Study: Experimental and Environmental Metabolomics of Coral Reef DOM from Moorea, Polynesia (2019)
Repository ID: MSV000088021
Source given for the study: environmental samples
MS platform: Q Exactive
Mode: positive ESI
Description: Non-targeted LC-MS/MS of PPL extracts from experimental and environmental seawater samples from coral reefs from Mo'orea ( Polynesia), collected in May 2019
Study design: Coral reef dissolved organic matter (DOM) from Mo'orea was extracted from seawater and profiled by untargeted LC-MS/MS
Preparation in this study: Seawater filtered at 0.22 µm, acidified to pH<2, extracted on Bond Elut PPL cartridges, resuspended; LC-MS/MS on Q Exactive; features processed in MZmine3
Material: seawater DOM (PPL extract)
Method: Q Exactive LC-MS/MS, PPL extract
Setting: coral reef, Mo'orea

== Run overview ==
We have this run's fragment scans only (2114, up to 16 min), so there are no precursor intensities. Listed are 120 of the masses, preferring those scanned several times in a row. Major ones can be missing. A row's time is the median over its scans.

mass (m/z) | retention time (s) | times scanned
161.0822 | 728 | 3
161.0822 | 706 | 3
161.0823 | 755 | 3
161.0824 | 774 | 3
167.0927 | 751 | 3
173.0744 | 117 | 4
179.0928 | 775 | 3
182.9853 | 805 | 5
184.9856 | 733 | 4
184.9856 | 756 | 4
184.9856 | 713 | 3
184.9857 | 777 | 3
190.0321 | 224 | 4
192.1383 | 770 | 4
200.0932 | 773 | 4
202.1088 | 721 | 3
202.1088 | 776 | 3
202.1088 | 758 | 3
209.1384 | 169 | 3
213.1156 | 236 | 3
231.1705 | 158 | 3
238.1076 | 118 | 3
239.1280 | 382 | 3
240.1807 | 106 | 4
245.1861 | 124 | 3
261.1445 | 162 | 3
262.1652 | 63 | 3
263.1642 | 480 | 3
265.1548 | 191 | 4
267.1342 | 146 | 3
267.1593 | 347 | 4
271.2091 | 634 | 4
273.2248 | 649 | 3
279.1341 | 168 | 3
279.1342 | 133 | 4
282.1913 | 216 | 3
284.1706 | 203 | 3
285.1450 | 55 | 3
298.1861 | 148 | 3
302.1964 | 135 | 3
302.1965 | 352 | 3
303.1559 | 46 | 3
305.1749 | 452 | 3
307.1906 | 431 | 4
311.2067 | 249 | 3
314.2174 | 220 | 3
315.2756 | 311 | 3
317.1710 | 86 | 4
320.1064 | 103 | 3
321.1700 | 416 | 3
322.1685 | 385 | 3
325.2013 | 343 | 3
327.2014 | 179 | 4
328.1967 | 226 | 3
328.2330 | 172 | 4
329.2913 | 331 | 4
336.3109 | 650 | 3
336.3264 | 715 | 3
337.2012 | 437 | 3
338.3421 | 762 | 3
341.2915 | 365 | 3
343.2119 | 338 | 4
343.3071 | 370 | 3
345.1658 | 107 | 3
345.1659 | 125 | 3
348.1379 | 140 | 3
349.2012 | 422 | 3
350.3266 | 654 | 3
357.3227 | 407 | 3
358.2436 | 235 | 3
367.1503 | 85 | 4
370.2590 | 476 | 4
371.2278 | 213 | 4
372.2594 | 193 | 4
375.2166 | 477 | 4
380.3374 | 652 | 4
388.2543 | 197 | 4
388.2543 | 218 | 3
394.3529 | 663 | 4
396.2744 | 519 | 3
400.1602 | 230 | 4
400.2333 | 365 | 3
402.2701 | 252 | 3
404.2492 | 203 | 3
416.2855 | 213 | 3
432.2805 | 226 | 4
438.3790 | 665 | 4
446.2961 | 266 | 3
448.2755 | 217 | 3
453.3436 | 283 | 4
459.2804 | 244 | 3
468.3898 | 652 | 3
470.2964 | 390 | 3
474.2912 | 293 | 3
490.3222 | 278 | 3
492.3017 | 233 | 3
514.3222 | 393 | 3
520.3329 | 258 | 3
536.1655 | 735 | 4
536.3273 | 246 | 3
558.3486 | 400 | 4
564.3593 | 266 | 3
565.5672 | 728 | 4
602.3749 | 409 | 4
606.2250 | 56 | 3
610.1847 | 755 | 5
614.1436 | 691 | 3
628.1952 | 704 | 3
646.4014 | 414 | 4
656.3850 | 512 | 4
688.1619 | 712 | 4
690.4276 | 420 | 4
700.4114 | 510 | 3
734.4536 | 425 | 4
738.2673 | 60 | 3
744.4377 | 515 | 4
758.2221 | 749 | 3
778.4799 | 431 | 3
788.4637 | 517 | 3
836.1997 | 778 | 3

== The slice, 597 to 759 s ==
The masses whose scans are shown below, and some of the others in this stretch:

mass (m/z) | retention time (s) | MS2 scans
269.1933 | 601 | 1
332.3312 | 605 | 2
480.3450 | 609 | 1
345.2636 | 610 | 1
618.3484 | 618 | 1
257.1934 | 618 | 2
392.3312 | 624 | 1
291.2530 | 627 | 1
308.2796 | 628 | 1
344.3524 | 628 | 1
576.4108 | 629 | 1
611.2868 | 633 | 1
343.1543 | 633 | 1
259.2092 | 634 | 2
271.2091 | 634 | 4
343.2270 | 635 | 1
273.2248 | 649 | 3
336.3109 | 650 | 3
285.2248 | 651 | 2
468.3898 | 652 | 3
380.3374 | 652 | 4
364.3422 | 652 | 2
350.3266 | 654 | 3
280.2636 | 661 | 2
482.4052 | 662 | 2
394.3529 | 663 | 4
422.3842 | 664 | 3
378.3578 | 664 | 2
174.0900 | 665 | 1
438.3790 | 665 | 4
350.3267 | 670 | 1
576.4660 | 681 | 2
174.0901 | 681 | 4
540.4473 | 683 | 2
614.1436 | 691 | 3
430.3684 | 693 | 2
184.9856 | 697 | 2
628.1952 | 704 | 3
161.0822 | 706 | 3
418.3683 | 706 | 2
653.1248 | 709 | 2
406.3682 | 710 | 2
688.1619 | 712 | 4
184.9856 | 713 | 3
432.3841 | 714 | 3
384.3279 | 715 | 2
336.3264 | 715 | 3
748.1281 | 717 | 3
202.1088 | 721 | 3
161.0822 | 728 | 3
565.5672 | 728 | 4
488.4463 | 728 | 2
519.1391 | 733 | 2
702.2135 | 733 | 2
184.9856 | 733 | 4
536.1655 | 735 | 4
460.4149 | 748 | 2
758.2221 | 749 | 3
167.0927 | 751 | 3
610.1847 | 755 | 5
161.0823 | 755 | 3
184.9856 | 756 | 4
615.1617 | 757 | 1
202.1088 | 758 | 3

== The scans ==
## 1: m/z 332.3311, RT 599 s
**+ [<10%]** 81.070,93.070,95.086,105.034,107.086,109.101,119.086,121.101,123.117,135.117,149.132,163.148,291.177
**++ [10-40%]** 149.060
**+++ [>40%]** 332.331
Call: Composition C23H42N+; not identified further. A better scan would help confirm this.

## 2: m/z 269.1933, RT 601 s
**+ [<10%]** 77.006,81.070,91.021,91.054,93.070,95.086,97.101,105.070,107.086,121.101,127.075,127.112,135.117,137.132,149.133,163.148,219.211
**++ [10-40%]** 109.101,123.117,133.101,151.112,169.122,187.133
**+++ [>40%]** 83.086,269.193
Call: Fragments with one fitting formula: 151.112 C10H15O+, 123.117 C9H15+, 109.101 C8H13+, 107.086 C8H11+, 95.086 C7H11+, 93.070 C7H9+, 83.086 C6H11+, 81.070 C6H9+. Formula candidates: C16H29OS+ 0.31.

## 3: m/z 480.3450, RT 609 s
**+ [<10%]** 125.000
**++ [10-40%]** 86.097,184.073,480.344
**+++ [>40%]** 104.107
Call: Composition C24H51NO6P+; not identified further. Likely class: Glycerophospholipids.
Peak assignments: 86.097: C5H12N+; 104.107: C5H14NO+; 125.000: C2H6O4P+; 184.073: C5H15NO4P+; 480.344: C24H51NO6P+ precursor

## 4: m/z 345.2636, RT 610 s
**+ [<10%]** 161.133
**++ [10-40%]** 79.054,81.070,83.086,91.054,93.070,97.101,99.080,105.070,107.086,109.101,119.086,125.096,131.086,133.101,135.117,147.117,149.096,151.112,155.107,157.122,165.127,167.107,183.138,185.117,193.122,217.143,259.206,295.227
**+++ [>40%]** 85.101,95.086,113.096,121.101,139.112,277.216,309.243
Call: Tentatively the lipid FA 18:1;O3 methyl ester (C19H36O5, [M+H]+).
Peak assignments: 79.054: C6H7+; 81.070: C6H9+; 83.086: C6H11+; 85.101: C6H13+; 91.054: C7H7+; 93.070: C7H9+; 95.086: C7H11+; 97.101: C7H13+; 99.080: C6H11O+; 105.070: C8H9+; 107.086: C8H11+; 109.101: C8H13+; 113.096: C7H13O+; 119.086: C9H11+; 121.101: C9H13+; 125.096: C8H13O+; 131.086: C10H11+; 133.101: C10H13+; 135.117: C10H15+; 139.112: C9H15O+; 147.117: C11H15+; 149.096: C10H13O+; 151.112: C10H15O+; 155.107: C9H15O2+; 157.122: C9H17O2+; 161.133: C12H17+; 165.127: C11H17O+; 167.107: C10H15O2+; 183.138: C11H19O2+; 185.117: C10H17O3+; 217.143: C11H21O4+; 259.206: C18H27O+; 277.216: C18H29O2+; 295.227: C18H31O3+; 309.243: C19H33O3+ loss of 2 H2O

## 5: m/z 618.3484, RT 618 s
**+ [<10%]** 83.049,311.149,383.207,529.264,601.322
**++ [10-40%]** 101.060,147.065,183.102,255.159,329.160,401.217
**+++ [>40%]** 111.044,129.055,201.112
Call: [M+NH4]+ of C30H48O12, probably (AA-BD)3 cyclic, O=C1CCCCC(=O)OCCCCOC(=O)CCCCC(=O)OCCCCOC(=O)CCCCC(=O)OCCCCO1. Likely class: Carboxylic acids and derivatives.
Chance of each structure for C30H48O12 [M+NH4]+: (AA-BD)3 cyclic, O=C1CCCCC(=O)OCCCCOC(=O)CCCCC(=O)OCCCCOC(=O)CCCCC(=O)OCCCCO1 0.82; none of these 0.18
Peak assignments: 83.049: C5H7O+; 101.060: C5H9O2+; 111.044: C6H7O2+; 129.055: C6H9O3+; 147.065: C6H11O4+; 183.102: C10H15O3+; 201.112: C10H17O4+; 255.159: C14H23O4+; 329.160: C16H25O7+; 383.207: C20H31O7+; 401.217: C20H33O8+; 529.264: C26H41O11+ loss of C4H11NO; 601.322: C30H49O12+ loss of NH3

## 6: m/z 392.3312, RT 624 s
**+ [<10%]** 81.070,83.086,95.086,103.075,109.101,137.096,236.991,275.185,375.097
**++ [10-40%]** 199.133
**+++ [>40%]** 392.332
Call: Fragments with one fitting formula: 137.096 C9H13O+, 109.101 C8H13+.

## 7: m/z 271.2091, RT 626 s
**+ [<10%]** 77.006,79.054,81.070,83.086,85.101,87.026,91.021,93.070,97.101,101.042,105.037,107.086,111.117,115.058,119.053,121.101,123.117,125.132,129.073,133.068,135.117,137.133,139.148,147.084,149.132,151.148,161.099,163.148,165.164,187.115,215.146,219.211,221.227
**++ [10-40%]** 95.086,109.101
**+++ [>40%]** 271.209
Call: Ion C16H31OS+, likely [M+H]+ of C16H30OS; structure open.
Peak assignments: 77.006: C2H5OS+; 79.054: C6H7+; 81.070: C6H9+; 83.086: C6H11+; 85.101: C6H13+; 87.026: C4H7S+; 91.021: C3H7OS+; 93.070: C7H9+; 95.086: C7H11+; 97.101: C7H13+; 101.042: C5H9S+; 105.037: C4H9OS+; 107.086: C8H11+; 109.101: C8H13+; 111.117: C8H15+; 115.058: C6H11S+; 119.053: C5H11OS+; 121.101: C9H13+; 123.117: C9H15+; 125.132: C9H17+; 129.073: C7H13S+; 133.068: C6H13OS+; 135.117: C10H15+; 137.133: C10H17+; 139.148: C10H19+; 147.084: C7H15OS+; 149.132: C11H17+; 151.148: C11H19+; 161.099: C8H17OS+; 163.148: C12H19+; 165.164: C12H21+; 187.115: C10H19OS+ loss of C6H12; 215.146: C12H23OS+ loss of C4H8; 219.211: C16H27+; 221.227: C16H29+ loss of H2OS; 271.209: C16H31OS+ precursor

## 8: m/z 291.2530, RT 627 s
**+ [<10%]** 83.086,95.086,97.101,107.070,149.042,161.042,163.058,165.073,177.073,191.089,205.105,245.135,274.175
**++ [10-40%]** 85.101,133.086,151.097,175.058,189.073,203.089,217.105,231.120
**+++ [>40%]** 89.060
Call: [M+H]+ of C16H34O4; a weak lead is 2-[2-(2-decoxyethoxy)ethoxy]ethanol, CCCCCCCCCCOCCOCCOCCO or something close to it. Likely class: Organooxygen compounds.
Peak assignments: 83.086: C6H11+; 85.101: C6H13+; 107.070: C4H11O3+; 151.097: C6H15O4+

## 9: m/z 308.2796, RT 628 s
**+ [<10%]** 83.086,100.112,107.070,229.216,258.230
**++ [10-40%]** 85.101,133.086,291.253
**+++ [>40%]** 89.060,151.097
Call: Comes out with scan 8, and together they fit one molecule, C16H34O4, as [M+H]+ there and [M+NH4]+ here. [M+NH4]+ of C16H34O4; a weak lead is 2-[2-(2-decoxyethoxy)ethoxy]ethanol, CCCCCCCCCCOCCOCCOCCO or something close to it.
Peak assignments: 85.101: C6H13+; 107.070: C4H11O3+; 151.097: C6H15O4+; 291.253: C16H35O4+ loss of NH3

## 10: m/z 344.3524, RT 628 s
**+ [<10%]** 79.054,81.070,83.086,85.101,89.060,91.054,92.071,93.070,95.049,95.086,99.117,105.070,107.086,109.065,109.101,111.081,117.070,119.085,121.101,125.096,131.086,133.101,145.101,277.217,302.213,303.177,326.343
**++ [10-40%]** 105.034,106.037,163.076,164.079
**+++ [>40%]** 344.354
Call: Fragments with one fitting formula: 107.086 C8H11+, 92.071 C3H10NO2+, 85.101 C6H13+, 81.070 C6H9+.

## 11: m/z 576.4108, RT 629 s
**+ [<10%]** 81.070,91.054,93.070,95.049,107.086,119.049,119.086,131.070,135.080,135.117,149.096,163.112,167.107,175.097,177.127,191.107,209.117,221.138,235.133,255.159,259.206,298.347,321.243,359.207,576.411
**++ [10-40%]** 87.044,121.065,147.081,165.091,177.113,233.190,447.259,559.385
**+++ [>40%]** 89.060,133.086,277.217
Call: [M+NH4]+ of C30H54O9; best candidate, uncertain: Anapoe-X-114, CC(C)(C)CC(C)(C)c1ccc(OCCOCCOCCOCCOCCOCCOCCOCCO)cc1.
Chance of each structure for C30H54O9 [M+NH4]+: Anapoe-X-114, CC(C)(C)CC(C)(C)c1ccc(OCCOCCOCCOCCOCCOCCOCCOCCO)cc1 0.53; CCCCCCCCc1ccc(OCCOCCOCCOCCOCCOCCOCCOCCO)cc1 0.11; none of these 0.36
Peak assignments: 87.044: C4H7O2+; 89.060: C4H9O2+; 93.070: C7H9+; 119.086: C9H11+; 121.065: C8H9O+; 131.070: C6H11O3+; 133.086: C6H13O3+; 147.081: C10H11O+; 149.096: C10H13O+; 163.112: C11H15O+; 165.091: C10H13O2+; 177.113: C8H17O4+; 191.107: C12H15O2+; 209.117: C12H17O3+; 233.190: C16H25O+; 277.217: C18H29O2+; 447.259: C22H39O9+; 559.385: C30H55O9+ loss of NH3; 576.411: C30H58NO9+ precursor

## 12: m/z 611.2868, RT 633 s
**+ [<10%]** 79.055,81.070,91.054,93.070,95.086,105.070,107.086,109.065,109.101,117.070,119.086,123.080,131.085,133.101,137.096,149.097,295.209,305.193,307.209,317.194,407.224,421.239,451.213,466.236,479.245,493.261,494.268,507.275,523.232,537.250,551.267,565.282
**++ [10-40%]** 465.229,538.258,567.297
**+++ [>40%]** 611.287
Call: Ion C35H39N4O6+, likely [M+H]+ of C35H38N4O6; structure open. Likely class: Tetrapyrroles and derivatives.
Chance of each structure for C35H38N4O6 [M+H]+: CCC1=C(C)C2=NC1=CC1=NC(=C(CC(=O)OC)C3=NC(=CC4=NC(=C2)C(CC)=C4C)C(C)C3CCC(=O)O)C(C(=O)O)=C1C (in silico) 0.06; CCC1c2cc3[nH]c4c(c3C)C(=O)C(C(=O)O)c4c3nc(cc4[nH]c(cc(n2)C1C)c(C(C)=O)c4C)C(C)C3CCC(=O)OC 0.06; none of these 0.88
Peak assignments: 79.055: C6H7+; 81.070: C6H9+; 91.054: C7H7+; 93.070: C7H9+; 95.086: C7H11+; 105.070: C8H9+; 107.086: C8H11+; 109.065: C7H9O+; 109.101: C8H13+; 117.070: C9H9+; 119.086: C9H11+; 123.080: C8H11O+; 131.085: C10H11+; 133.101: C10H13+; 137.096: C9H13O+; 149.097: C10H13O+; 407.224: C27H27N4+; 421.239: C28H29N4+; 451.213: C28H27N4O2+; 465.229: C29H29N4O2+; 479.245: C30H31N4O2+; 493.261: C31H33N4O2+; 494.268: C33H36NO3+; 537.250: C32H33N4O4+ loss of C3H6O2; 538.258: C34H36NO5+ loss of CH3N3O; 565.282: C34H37N4O4+ loss of CH2O2; 567.297: C34H39N4O4+ loss of CO2; 611.287: C35H39N4O6+ precursor

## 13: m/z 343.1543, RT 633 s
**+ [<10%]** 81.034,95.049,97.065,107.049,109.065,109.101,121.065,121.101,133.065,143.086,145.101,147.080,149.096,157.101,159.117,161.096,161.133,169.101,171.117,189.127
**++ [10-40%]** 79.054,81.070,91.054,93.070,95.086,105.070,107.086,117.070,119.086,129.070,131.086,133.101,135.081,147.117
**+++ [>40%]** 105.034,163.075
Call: Composition C20H23O5+; not identified further.
Peak assignments: 79.054: C6H7+; 81.034: C5H5O+; 81.070: C6H9+; 91.054: C7H7+; 93.070: C7H9+; 95.049: C6H7O+; 95.086: C7H11+; 97.065: C6H9O+; 105.034: C7H5O+; 105.070: C8H9+; 107.049: C7H7O+; 107.086: C8H11+; 109.065: C7H9O+; 109.101: C8H13+; 117.070: C9H9+; 119.086: C9H11+; 121.065: C8H9O+; 121.101: C9H13+; 129.070: C10H9+; 131.086: C10H11+; 133.065: C9H9O+; 133.101: C10H13+; 135.081: C9H11O+; 143.086: C11H11+; 145.101: C11H13+; 147.080: C10H11O+; 147.117: C11H15+; 149.096: C10H13O+; 157.101: C12H13+; 159.117: C12H15+; 161.096: C11H13O+; 161.133: C12H17+; 163.075: C10H11O2+; 169.101: C13H13+; 171.117: C13H15+; 189.127: C13H17O+

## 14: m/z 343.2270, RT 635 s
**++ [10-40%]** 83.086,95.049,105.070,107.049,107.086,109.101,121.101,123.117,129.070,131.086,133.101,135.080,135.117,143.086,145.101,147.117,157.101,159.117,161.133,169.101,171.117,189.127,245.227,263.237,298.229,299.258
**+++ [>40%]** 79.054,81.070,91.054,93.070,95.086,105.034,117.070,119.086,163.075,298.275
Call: Composition C22H31O3+; not identified further.
Chance of each structure for C22H32O4 [M+H-H2O]+: Iloprost, CC#CCC(C)C(O)C=CC1C(O)CC2CC(=CCCCC(=O)O)CC21 0.08; none of these 0.92
Peak assignments: 79.054: C6H7+; 81.070: C6H9+; 83.086: C6H11+; 91.054: C7H7+; 93.070: C7H9+; 95.049: C6H7O+; 95.086: C7H11+; 105.034: C7H5O+; 105.070: C8H9+; 107.049: C7H7O+; 107.086: C8H11+; 109.101: C8H13+; 117.070: C9H9+; 119.086: C9H11+; 121.101: C9H13+; 123.117: C9H15+; 129.070: C10H9+; 131.086: C10H11+; 133.101: C10H13+; 135.080: C9H11O+; 135.117: C10H15+; 143.086: C11H11+; 145.101: C11H13+; 147.117: C11H15+; 157.101: C12H13+; 159.117: C12H15+; 161.133: C12H17+; 163.075: C10H11O2+; 169.101: C13H13+; 171.117: C13H15+; 189.127: C13H17O+; 245.227: C18H29+ loss of C4H2O3; 298.229: C21H30O+•

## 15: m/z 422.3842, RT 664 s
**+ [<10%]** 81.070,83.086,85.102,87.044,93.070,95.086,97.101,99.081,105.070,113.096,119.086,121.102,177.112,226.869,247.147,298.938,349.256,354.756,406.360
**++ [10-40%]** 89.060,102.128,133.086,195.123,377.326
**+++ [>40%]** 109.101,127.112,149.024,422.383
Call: Best ion formula, uncertain: C23H52NO5+.
Chance of each structure for C23H48O5 [M+NH4]+: 2-[2-[2-(2-pentadecoxyethoxy)ethoxy]ethoxy]ethanol, CCCCCCCCCCCCCCCOCCOCCOCCOCCO 0.27; none of these 0.73
Peak assignments: 81.070: C6H9+; 83.086: C6H11+; 85.102: C6H13+; 87.044: C4H7O2+; 95.086: C7H11+; 99.081: C6H11O+; 109.101: C8H13+; 113.096: C7H13O+; 121.102: C9H13+; 127.112: C8H15O+; 195.123: C8H19O5+; 377.326: C21H45O5+ loss of C2H7N; 422.383: C23H52NO5+ precursor

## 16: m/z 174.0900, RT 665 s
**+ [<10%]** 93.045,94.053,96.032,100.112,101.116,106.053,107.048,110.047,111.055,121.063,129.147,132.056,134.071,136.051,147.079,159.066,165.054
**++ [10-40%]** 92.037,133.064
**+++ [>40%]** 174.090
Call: Mass differences fit HCN to 147.079. Fragments with one fitting formula: 134.071 C7H8N3+, 132.056 C7H6N3+.

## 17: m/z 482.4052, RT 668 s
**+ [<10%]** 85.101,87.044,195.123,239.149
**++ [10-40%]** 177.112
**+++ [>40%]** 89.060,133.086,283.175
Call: Ion C25H56NO7+, likely [M+NH4]+ of C25H52O7; structure open.
Chance of each structure for C25H52O7 [M+NH4]+: CCCCCCCCCCCCCOCCOCCOCCOCCOCCOCCO 0.27; CCCCCCCCCCCC(C)OCCOCCOCCOCCOCCOCCO (in silico) 0.08; none of these 0.65
Peak assignments: 195.123: C8H19O5+; 239.149: C10H23O6+; 283.175: C12H27O7+

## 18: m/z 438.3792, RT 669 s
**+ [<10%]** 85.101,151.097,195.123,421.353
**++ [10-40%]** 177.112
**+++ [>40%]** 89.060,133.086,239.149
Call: Ion C23H52NO6+, likely [M+NH4]+ of C23H48O6; structure open.
Chance of each structure for C23H48O6 [M+NH4]+: 2-[2-[2-[2-(2-tridecoxyethoxy)ethoxy]ethoxy]ethoxy]ethanol, CCCCCCCCCCCCCOCCOCCOCCOCCOCCO 0.20; CCCCCCCCCCCC(C)OCCOCCOCCOCCOCCO (in silico) 0.11; none of these 0.69
Peak assignments: 85.101: C6H13+; 151.097: C6H15O4+; 195.123: C8H19O5+; 239.149: C10H23O6+

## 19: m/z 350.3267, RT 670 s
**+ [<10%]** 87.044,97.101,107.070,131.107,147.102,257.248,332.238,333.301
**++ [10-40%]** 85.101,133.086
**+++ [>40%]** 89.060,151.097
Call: [M+NH4]+ of C19H40O4; a weak lead is 2-[2-(2-tridecoxyethoxy)ethoxy]ethanol, CCCCCCCCCCCCCOCCOCCOCCO or something close to it.
Peak assignments: 85.101: C6H13+; 107.070: C4H11O3+; 131.107: C7H15O2+; 151.097: C6H15O4+; 257.248: C16H33O2+; 333.301: C19H41O4+ loss of NH3

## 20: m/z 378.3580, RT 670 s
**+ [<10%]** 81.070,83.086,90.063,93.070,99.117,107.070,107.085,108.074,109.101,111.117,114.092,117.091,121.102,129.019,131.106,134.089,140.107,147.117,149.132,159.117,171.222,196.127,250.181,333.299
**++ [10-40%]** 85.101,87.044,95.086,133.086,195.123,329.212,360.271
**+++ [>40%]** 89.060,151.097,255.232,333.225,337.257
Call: [M+NH4]+ of C21H44O4; a weak lead is 2-[2-(2-pentadecoxyethoxy)ethoxy]ethanol, CCCCCCCCCCCCCCCOCCOCCOCCO or something close to it.

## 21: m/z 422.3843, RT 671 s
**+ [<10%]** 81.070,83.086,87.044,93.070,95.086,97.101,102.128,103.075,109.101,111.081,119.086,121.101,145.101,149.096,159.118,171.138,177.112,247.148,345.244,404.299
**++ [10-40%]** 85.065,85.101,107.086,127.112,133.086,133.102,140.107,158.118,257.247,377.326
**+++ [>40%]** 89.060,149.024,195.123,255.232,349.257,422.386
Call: Ion C23H52NO5+, likely [M+NH4]+ of C23H48O5; structure open. A better scan would help confirm this.
Chance of each structure for C23H48O5 [M+NH4]+: 2-[2-[2-(2-pentadecoxyethoxy)ethoxy]ethoxy]ethanol, CCCCCCCCCCCCCCCOCCOCCOCCOCCO 0.39; none of these 0.61
Peak assignments: 81.070: C6H9+; 83.086: C6H11+; 85.065: C5H9O+; 85.101: C6H13+; 87.044: C4H7O2+; 93.070: C7H9+; 95.086: C7H11+; 97.101: C7H13+; 103.075: C5H11O2+; 107.086: C8H11+; 109.101: C8H13+; 111.081: C7H11O+; 119.086: C9H11+; 121.101: C9H13+; 127.112: C8H15O+; 133.102: C10H13+; 145.101: C11H13+; 149.096: C10H13O+; 158.118: C8H16NO2+; 171.138: C10H19O2+; 195.123: C8H19O5+; 377.326: C21H45O5+ loss of C2H7N; 422.386: C23H52NO5+ precursor

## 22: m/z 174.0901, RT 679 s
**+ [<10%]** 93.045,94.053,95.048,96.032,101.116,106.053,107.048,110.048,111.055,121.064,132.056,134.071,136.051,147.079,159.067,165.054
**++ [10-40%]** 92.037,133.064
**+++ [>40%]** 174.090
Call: Mass differences fit HCN to 147.079. Fragments with one fitting formula: 134.071 C7H8N3+, 132.056 C7H6N3+.

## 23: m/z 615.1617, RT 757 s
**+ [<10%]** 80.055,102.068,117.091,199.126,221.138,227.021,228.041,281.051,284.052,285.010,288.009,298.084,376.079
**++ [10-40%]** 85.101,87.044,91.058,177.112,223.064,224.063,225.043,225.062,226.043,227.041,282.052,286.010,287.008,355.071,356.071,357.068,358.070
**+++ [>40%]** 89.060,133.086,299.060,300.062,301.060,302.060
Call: Fragments with one fitting formula: 133.086 C6H13O3+, 117.091 C6H13O2+, 89.060 C4H9O2+, 87.044 C4H7O2+, 85.101 C6H13+. Commonly read as 133.086 (polyethylene glycol unit), 89.060 (polyethylene glycol unit), though other structures fit.

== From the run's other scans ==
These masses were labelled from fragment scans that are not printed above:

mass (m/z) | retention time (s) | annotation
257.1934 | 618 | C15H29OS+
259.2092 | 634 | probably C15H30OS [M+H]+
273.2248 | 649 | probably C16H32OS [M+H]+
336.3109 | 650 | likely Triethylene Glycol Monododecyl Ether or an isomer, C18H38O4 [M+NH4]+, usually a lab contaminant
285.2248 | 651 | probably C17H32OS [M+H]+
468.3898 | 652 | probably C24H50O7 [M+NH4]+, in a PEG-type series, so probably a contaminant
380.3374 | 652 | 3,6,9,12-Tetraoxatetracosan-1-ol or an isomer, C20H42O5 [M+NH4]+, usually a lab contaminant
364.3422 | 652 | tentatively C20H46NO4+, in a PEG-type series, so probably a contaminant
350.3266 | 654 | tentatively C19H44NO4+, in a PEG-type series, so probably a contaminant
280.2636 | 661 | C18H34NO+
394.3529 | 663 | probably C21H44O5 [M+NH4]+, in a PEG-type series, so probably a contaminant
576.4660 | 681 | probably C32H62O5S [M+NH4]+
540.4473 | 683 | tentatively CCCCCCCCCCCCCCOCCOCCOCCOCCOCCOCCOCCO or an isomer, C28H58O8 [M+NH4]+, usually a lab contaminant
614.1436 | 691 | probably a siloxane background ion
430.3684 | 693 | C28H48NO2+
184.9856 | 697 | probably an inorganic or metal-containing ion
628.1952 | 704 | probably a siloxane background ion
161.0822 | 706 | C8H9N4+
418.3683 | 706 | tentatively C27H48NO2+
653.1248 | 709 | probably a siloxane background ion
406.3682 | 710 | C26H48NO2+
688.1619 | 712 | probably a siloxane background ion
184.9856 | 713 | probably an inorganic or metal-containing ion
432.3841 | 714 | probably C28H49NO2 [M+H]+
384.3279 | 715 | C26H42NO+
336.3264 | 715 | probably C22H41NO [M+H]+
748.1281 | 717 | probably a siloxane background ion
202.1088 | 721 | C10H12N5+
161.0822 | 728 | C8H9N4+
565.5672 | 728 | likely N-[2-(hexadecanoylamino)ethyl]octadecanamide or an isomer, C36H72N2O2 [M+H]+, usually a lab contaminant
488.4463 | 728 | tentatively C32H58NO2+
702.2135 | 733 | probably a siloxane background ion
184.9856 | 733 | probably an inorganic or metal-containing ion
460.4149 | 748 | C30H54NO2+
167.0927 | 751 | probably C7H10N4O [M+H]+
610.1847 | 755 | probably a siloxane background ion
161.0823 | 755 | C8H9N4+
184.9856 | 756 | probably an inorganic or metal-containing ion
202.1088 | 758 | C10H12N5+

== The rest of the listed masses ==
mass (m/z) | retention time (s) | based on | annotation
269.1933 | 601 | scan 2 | unassigned
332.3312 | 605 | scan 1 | probably C23H42N+
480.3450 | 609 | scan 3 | C24H51NO6P+
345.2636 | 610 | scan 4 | tentatively FA 18:1;O3 methyl ester, C19H36O5 [M+H]+
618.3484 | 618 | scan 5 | likely (AA-BD)3 cyclic, C30H48O12 [M+NH4]+, usually a lab contaminant
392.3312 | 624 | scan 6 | unassigned
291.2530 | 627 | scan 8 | tentatively 2-[2-(2-decoxyethoxy)ethoxy]ethanol or an isomer, C16H34O4 [M+H]+, usually a lab contaminant
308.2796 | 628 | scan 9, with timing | probably [M+NH4]+ of the molecule that gives 291.2530 (tentatively 2-[2-(2-decoxyethoxy)ethoxy]ethanol or an isomer), usually a lab contaminant
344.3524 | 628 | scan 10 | unassigned
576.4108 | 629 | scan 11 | tentatively Anapoe-X-114, C30H54O9 [M+NH4]+, usually a lab contaminant
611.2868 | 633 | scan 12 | probably C35H38N4O6 [M+H]+
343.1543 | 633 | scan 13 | C20H23O5+
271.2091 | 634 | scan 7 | probably C16H30OS [M+H]+
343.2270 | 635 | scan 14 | C22H31O3+
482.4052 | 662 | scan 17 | probably C25H52O7 [M+NH4]+, in a PEG-type series, so probably a contaminant
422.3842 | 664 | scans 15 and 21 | probably C23H48O5 [M+NH4]+
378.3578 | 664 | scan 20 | tentatively 2-[2-(2-pentadecoxyethoxy)ethoxy]ethanol or an isomer, C21H44O4 [M+NH4]+, usually a lab contaminant
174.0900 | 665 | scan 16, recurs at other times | unassigned (perhaps background, or a peak's tail)
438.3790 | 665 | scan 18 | probably C23H48O6 [M+NH4]+, in a PEG-type series, so probably a contaminant
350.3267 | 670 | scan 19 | tentatively 2-[2-(2-tridecoxyethoxy)ethoxy]ethanol or an isomer, C19H40O4 [M+NH4]+, usually a lab contaminant
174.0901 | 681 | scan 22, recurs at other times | unassigned (perhaps background, or a peak's tail)
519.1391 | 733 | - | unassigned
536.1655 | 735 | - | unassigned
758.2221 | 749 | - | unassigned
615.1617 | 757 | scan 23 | unassigned

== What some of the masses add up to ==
- At 627 s, 2 masses probably come from one molecule, tentatively 2-[2-(2-decoxyethoxy)ethoxy]ethanol or an isomer (C16H34O4), usually a lab contaminant: 291.2530 [M+H]+ and 308.2796 [M+NH4]+.